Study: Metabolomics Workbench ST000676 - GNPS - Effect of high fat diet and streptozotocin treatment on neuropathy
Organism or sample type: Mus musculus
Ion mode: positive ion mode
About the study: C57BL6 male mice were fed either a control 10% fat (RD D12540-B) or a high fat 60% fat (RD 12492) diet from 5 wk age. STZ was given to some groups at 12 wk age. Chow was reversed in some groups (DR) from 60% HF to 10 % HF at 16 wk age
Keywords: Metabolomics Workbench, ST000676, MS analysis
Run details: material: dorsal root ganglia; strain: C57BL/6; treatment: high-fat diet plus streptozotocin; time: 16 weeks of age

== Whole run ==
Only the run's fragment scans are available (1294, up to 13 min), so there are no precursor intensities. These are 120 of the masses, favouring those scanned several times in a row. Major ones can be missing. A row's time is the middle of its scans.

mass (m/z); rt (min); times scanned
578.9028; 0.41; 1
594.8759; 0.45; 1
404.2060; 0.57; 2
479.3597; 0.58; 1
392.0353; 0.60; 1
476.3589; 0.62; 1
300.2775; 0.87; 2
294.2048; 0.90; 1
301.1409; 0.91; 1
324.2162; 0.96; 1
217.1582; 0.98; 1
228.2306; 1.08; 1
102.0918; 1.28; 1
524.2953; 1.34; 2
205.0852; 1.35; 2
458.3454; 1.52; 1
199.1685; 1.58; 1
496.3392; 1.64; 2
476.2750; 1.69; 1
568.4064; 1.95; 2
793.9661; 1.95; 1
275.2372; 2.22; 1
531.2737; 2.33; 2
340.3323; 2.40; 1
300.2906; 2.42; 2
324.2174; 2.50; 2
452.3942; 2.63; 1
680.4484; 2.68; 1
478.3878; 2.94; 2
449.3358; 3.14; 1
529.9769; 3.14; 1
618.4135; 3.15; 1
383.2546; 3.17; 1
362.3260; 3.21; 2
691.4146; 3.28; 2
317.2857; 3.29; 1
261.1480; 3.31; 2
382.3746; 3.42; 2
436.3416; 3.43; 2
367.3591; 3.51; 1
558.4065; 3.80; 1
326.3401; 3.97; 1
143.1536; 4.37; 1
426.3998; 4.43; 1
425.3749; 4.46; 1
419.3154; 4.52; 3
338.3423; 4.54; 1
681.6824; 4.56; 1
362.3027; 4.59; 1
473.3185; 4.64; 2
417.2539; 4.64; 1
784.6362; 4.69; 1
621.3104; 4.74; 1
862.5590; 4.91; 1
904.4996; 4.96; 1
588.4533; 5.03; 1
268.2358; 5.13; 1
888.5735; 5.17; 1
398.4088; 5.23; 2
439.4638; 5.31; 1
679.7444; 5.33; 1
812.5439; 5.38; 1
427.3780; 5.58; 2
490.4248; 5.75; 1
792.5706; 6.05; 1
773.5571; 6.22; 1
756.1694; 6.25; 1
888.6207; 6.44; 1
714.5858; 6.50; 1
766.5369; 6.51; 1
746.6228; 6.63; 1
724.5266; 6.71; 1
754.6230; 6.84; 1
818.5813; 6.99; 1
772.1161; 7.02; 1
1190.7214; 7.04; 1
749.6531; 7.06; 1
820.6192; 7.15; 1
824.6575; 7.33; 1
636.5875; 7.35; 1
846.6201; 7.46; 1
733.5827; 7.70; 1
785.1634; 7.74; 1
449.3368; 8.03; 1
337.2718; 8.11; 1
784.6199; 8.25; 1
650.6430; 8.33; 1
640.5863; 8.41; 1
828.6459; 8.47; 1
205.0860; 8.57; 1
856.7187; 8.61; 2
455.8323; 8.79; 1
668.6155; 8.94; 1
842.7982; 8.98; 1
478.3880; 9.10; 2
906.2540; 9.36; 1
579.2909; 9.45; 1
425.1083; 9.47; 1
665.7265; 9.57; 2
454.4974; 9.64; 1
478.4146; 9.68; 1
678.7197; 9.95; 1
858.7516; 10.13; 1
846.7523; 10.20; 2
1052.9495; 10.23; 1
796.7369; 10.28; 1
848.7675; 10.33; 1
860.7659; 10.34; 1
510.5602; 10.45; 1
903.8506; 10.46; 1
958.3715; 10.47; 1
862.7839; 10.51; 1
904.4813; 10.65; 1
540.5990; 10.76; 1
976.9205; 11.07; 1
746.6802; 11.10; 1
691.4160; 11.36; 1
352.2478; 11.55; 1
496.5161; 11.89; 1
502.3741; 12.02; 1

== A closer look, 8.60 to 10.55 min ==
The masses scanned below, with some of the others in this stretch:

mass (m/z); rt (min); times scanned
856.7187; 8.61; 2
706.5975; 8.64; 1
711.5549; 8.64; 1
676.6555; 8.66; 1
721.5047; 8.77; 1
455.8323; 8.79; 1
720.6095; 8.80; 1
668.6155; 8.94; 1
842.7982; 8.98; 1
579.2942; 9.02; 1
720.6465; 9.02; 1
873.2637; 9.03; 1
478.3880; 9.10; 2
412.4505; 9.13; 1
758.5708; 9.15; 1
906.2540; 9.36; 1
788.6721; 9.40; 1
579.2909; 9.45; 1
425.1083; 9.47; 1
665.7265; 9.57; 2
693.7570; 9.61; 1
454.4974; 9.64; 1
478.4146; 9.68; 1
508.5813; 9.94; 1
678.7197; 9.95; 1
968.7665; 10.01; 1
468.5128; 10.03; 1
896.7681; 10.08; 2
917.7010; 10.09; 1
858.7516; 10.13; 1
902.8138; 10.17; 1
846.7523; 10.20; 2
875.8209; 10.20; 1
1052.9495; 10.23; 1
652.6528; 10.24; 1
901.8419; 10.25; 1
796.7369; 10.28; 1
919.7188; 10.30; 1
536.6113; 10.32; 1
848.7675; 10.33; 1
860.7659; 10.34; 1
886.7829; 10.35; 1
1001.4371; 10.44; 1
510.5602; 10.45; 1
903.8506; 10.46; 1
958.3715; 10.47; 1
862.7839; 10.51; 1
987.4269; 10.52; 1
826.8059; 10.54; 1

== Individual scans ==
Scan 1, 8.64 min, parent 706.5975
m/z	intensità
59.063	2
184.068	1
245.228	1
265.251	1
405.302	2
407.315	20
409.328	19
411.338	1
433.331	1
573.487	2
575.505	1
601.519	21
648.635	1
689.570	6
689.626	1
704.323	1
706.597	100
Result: Level 3: TG 40:3 | C43H76O6 | [M+NH4]+.
Annotated peaks: 706.597 C43H80NO6+ precursor; 689.570 C43H77O6+ loss of NH3; 601.519 C39H69O4+; 573.487 C37H65O4+; 433.331 C27H45O4+; 409.328 C25H45O4+; 407.315 C25H43O4+; 265.251 C18H33O+

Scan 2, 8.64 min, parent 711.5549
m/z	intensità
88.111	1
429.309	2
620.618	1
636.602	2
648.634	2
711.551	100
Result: Elutes with scan 1, and the two masses fit one molecule, C43H76O6, as [M+NH4]+ there and [M+Na]+ here. That would make the ion C43H76NaO6+.

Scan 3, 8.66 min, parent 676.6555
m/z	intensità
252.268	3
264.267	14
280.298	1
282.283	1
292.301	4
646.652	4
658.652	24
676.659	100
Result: Ion formula C44H86NO3+; adduct and structure open. (p = 1.00). Likely class: Sphingolipids.
Annotated peaks: 676.659 C44H86NO3+ precursor; 658.652 C44H84NO2+ loss of H2O; 646.652 C43H84NO2+ loss of CH2O; 292.301 C20H38N+; 280.298 C19H38N+; 264.267 C18H34N+; 252.268 C17H34N+

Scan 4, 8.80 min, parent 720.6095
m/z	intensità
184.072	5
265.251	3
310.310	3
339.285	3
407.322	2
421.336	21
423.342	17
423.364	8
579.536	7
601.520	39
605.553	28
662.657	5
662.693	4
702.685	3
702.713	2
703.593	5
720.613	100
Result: Ion formula C44H82NO6+; adduct and structure open. (p = 0.99). Likely class: Glycerolipids.
Annotated peaks: 720.613 C44H82NO6+ precursor; 601.520 C39H69O4+; 579.536 C37H71O4+; 310.310 C20H40NO+; 265.251 C18H33O+

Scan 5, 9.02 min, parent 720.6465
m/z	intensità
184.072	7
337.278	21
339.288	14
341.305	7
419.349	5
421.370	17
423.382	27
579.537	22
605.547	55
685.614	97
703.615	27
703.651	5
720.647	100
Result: Ion formula C45H86NO5+; adduct and structure open. (p = 0.99). Likely class: Glycerolipids.
Annotated peaks: 720.647 C45H86NO5+ precursor; 685.614 C45H81O4+ loss of H2O + NH3; 605.547 C39H73O4+; 579.537 C37H71O4+; 423.382 C27H51O3+; 419.349 C27H47O3+; 341.305 C21H41O3+; 339.288 C21H39O3+; 337.278 C24H35N+•

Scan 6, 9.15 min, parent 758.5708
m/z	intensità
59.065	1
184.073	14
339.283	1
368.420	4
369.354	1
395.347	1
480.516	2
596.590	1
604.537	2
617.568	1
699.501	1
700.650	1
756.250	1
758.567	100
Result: Best ion formula, uncertain: C42H81NO8P+. (p = 0.58).
Annotated peaks: 758.567 C42H81NO8P+ precursor; 184.073 C5H15NO4P+

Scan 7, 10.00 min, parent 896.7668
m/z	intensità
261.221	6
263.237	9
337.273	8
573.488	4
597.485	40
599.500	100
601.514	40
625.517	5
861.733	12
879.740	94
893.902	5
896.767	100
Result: Level 3: TG 54:6 | C57H98O6 | [M+NH4]+. Only the total of carbons and double bonds is known.
Annotated peaks: 896.767 C57H102NO6+ precursor; 879.740 C57H99O6+ loss of NH3; 861.733 C57H97O5+ loss of H2O + NH3; 625.517 C41H69O4+; 599.500 C39H67O4+; 597.485 C39H65O4+; 573.488 C37H65O4+; 337.273 C21H37O3+; 263.237 C18H31O+; 261.221 C18H29O+

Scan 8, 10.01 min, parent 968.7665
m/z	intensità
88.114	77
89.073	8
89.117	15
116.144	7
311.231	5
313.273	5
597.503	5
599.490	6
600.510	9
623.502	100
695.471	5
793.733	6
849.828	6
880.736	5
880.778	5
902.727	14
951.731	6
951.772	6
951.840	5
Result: Likely formula C63H98O6 ([M+NH4]+, ion C63H102NO6+). (p = 1.00). Likely class: Glycerolipids.
Annotated peaks: 902.727 C58H96NO6+ loss of C5H6; 623.502 C41H67O4+; 597.503 C43H65O+; 313.273 C19H37O3+

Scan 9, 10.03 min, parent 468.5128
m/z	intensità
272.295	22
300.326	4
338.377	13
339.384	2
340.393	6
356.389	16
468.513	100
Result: Best ion formula, uncertain: C31H66NO+. (p = 0.89).
Annotated peaks: 468.513 C31H66NO+ precursor; 356.389 C23H50NO+; 340.393 C23H50N+; 338.377 C23H48N+; 300.326 C19H42NO+; 272.295 C17H38NO+

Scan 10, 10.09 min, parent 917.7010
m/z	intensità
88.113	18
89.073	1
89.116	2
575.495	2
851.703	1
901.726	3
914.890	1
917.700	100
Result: Elutes with scan 7, and together they fit one molecule, C57H98O6, as [M+NH4]+ there and [M+K]+ here. So this ion is probably C57H98KO6+.

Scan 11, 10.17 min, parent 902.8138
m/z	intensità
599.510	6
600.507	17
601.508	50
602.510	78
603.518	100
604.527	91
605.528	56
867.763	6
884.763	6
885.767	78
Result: Ion formula C57H108NO6+; adduct and structure open. A better scan would help confirm this. (p = 0.90).
Annotated peaks: 604.527 C38H70NO4+; 603.518 C38H69NO4+•; 602.510 C38H68NO4+; 601.508 C38H67NO4+•; 600.507 C39H68O4+•

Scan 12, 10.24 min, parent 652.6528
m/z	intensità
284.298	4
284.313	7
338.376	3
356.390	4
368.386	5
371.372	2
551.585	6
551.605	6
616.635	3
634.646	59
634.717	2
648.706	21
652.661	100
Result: Best ion formula, uncertain: C42H84NO3+. The selected precursor is its M+2 isotope peak.

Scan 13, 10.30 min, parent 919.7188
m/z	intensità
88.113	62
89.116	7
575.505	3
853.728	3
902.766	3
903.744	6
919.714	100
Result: Best ion formula, uncertain: C57H100KO6+. This ion alone may not settle the call.

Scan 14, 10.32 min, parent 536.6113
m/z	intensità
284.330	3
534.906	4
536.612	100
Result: Likely formula C37H78N ([M]+, ion C37H78N+).

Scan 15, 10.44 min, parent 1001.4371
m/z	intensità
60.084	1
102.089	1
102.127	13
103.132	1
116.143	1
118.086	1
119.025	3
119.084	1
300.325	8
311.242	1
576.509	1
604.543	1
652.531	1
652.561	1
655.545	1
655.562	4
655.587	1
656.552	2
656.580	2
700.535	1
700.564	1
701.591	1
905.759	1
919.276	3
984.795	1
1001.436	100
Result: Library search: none. No confident formula. Fragments with one fitting formula: 118.086 C5H12NO2+, 116.143 C7H18N+, 102.127 C6H16N+.

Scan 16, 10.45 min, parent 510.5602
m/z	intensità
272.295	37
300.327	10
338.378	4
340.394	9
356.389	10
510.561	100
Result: Likely formula C34H72NO ([M]+, ion C34H72NO+). (p = 0.76).
Ranked candidates for C34H72NO [M]+: CCCCCCCCCCCCCCCCC[N+](CCO)(CCCC)CCCCCCCCCCC (in silico) 0.14; not listed 0.86
Annotated peaks: 510.561 C34H72NO+ precursor; 356.389 C23H50NO+; 340.394 C23H50N+; 338.378 C23H48N+; 272.295 C17H38NO+

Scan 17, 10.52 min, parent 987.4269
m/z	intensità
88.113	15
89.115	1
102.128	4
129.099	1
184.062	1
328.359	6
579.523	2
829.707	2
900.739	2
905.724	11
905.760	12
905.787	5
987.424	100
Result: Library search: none. No confident formula. Fragments with one fitting formula: 102.128 C6H16N+, 88.113 C5H14N+.

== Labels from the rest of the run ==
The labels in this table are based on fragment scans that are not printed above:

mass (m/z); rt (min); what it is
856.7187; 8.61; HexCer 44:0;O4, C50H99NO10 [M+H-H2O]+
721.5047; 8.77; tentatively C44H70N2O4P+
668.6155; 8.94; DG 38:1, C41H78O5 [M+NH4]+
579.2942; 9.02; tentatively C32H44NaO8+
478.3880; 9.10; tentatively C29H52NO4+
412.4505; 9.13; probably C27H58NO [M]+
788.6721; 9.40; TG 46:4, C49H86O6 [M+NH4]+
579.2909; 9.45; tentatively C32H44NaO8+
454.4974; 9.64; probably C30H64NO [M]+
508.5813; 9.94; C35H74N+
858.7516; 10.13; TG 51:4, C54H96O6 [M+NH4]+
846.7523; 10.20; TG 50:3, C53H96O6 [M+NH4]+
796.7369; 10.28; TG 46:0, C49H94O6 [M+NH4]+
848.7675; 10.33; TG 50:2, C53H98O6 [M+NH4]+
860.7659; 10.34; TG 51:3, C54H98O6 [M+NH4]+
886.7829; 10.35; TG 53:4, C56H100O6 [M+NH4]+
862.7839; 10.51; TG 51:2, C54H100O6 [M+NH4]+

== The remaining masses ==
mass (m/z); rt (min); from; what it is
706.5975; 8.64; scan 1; TG 40:3, C43H76O6 [M+NH4]+
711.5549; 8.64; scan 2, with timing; probably [M+Na]+ of the molecule that gives 706.5975 (TG 40:3)
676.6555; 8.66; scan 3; C44H86NO3+
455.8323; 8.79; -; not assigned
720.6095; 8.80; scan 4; C44H82NO6+
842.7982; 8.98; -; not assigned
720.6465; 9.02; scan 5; C45H86NO5+
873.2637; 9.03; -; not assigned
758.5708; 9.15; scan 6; tentatively C42H81NO8P+
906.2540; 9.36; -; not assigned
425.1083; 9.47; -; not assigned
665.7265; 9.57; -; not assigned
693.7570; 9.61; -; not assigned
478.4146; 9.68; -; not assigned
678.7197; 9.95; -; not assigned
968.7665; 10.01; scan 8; probably C63H98O6 [M+NH4]+
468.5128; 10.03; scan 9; tentatively C31H66NO+
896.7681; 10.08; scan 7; TG 54:6, C57H98O6 [M+NH4]+
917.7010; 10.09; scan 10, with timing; probably [M+K]+ of the molecule that gives 896.7681 (TG 54:6)
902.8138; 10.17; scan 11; probably C57H108NO6+
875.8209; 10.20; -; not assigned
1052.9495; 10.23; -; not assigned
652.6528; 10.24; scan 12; perhaps an isotope peak of C42H84NO3+
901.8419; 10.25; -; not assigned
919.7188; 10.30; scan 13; tentatively C57H100KO6+
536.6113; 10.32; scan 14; probably C37H78N [M]+
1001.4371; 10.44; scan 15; not assigned
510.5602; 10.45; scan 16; probably C34H72NO [M]+
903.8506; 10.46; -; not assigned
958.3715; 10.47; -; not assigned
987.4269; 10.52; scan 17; not assigned
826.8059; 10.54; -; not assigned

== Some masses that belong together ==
- At 8.64 min, 2 masses probably come from one molecule, TG 40:3 (C43H76O6): 706.5975 [M+NH4]+ and 711.5549 [M+Na]+.
- At 10.08 min, 2 masses probably come from one molecule, TG 54:6 (C57H98O6): 896.7681 [M+NH4]+ and 917.7010 [M+K]+.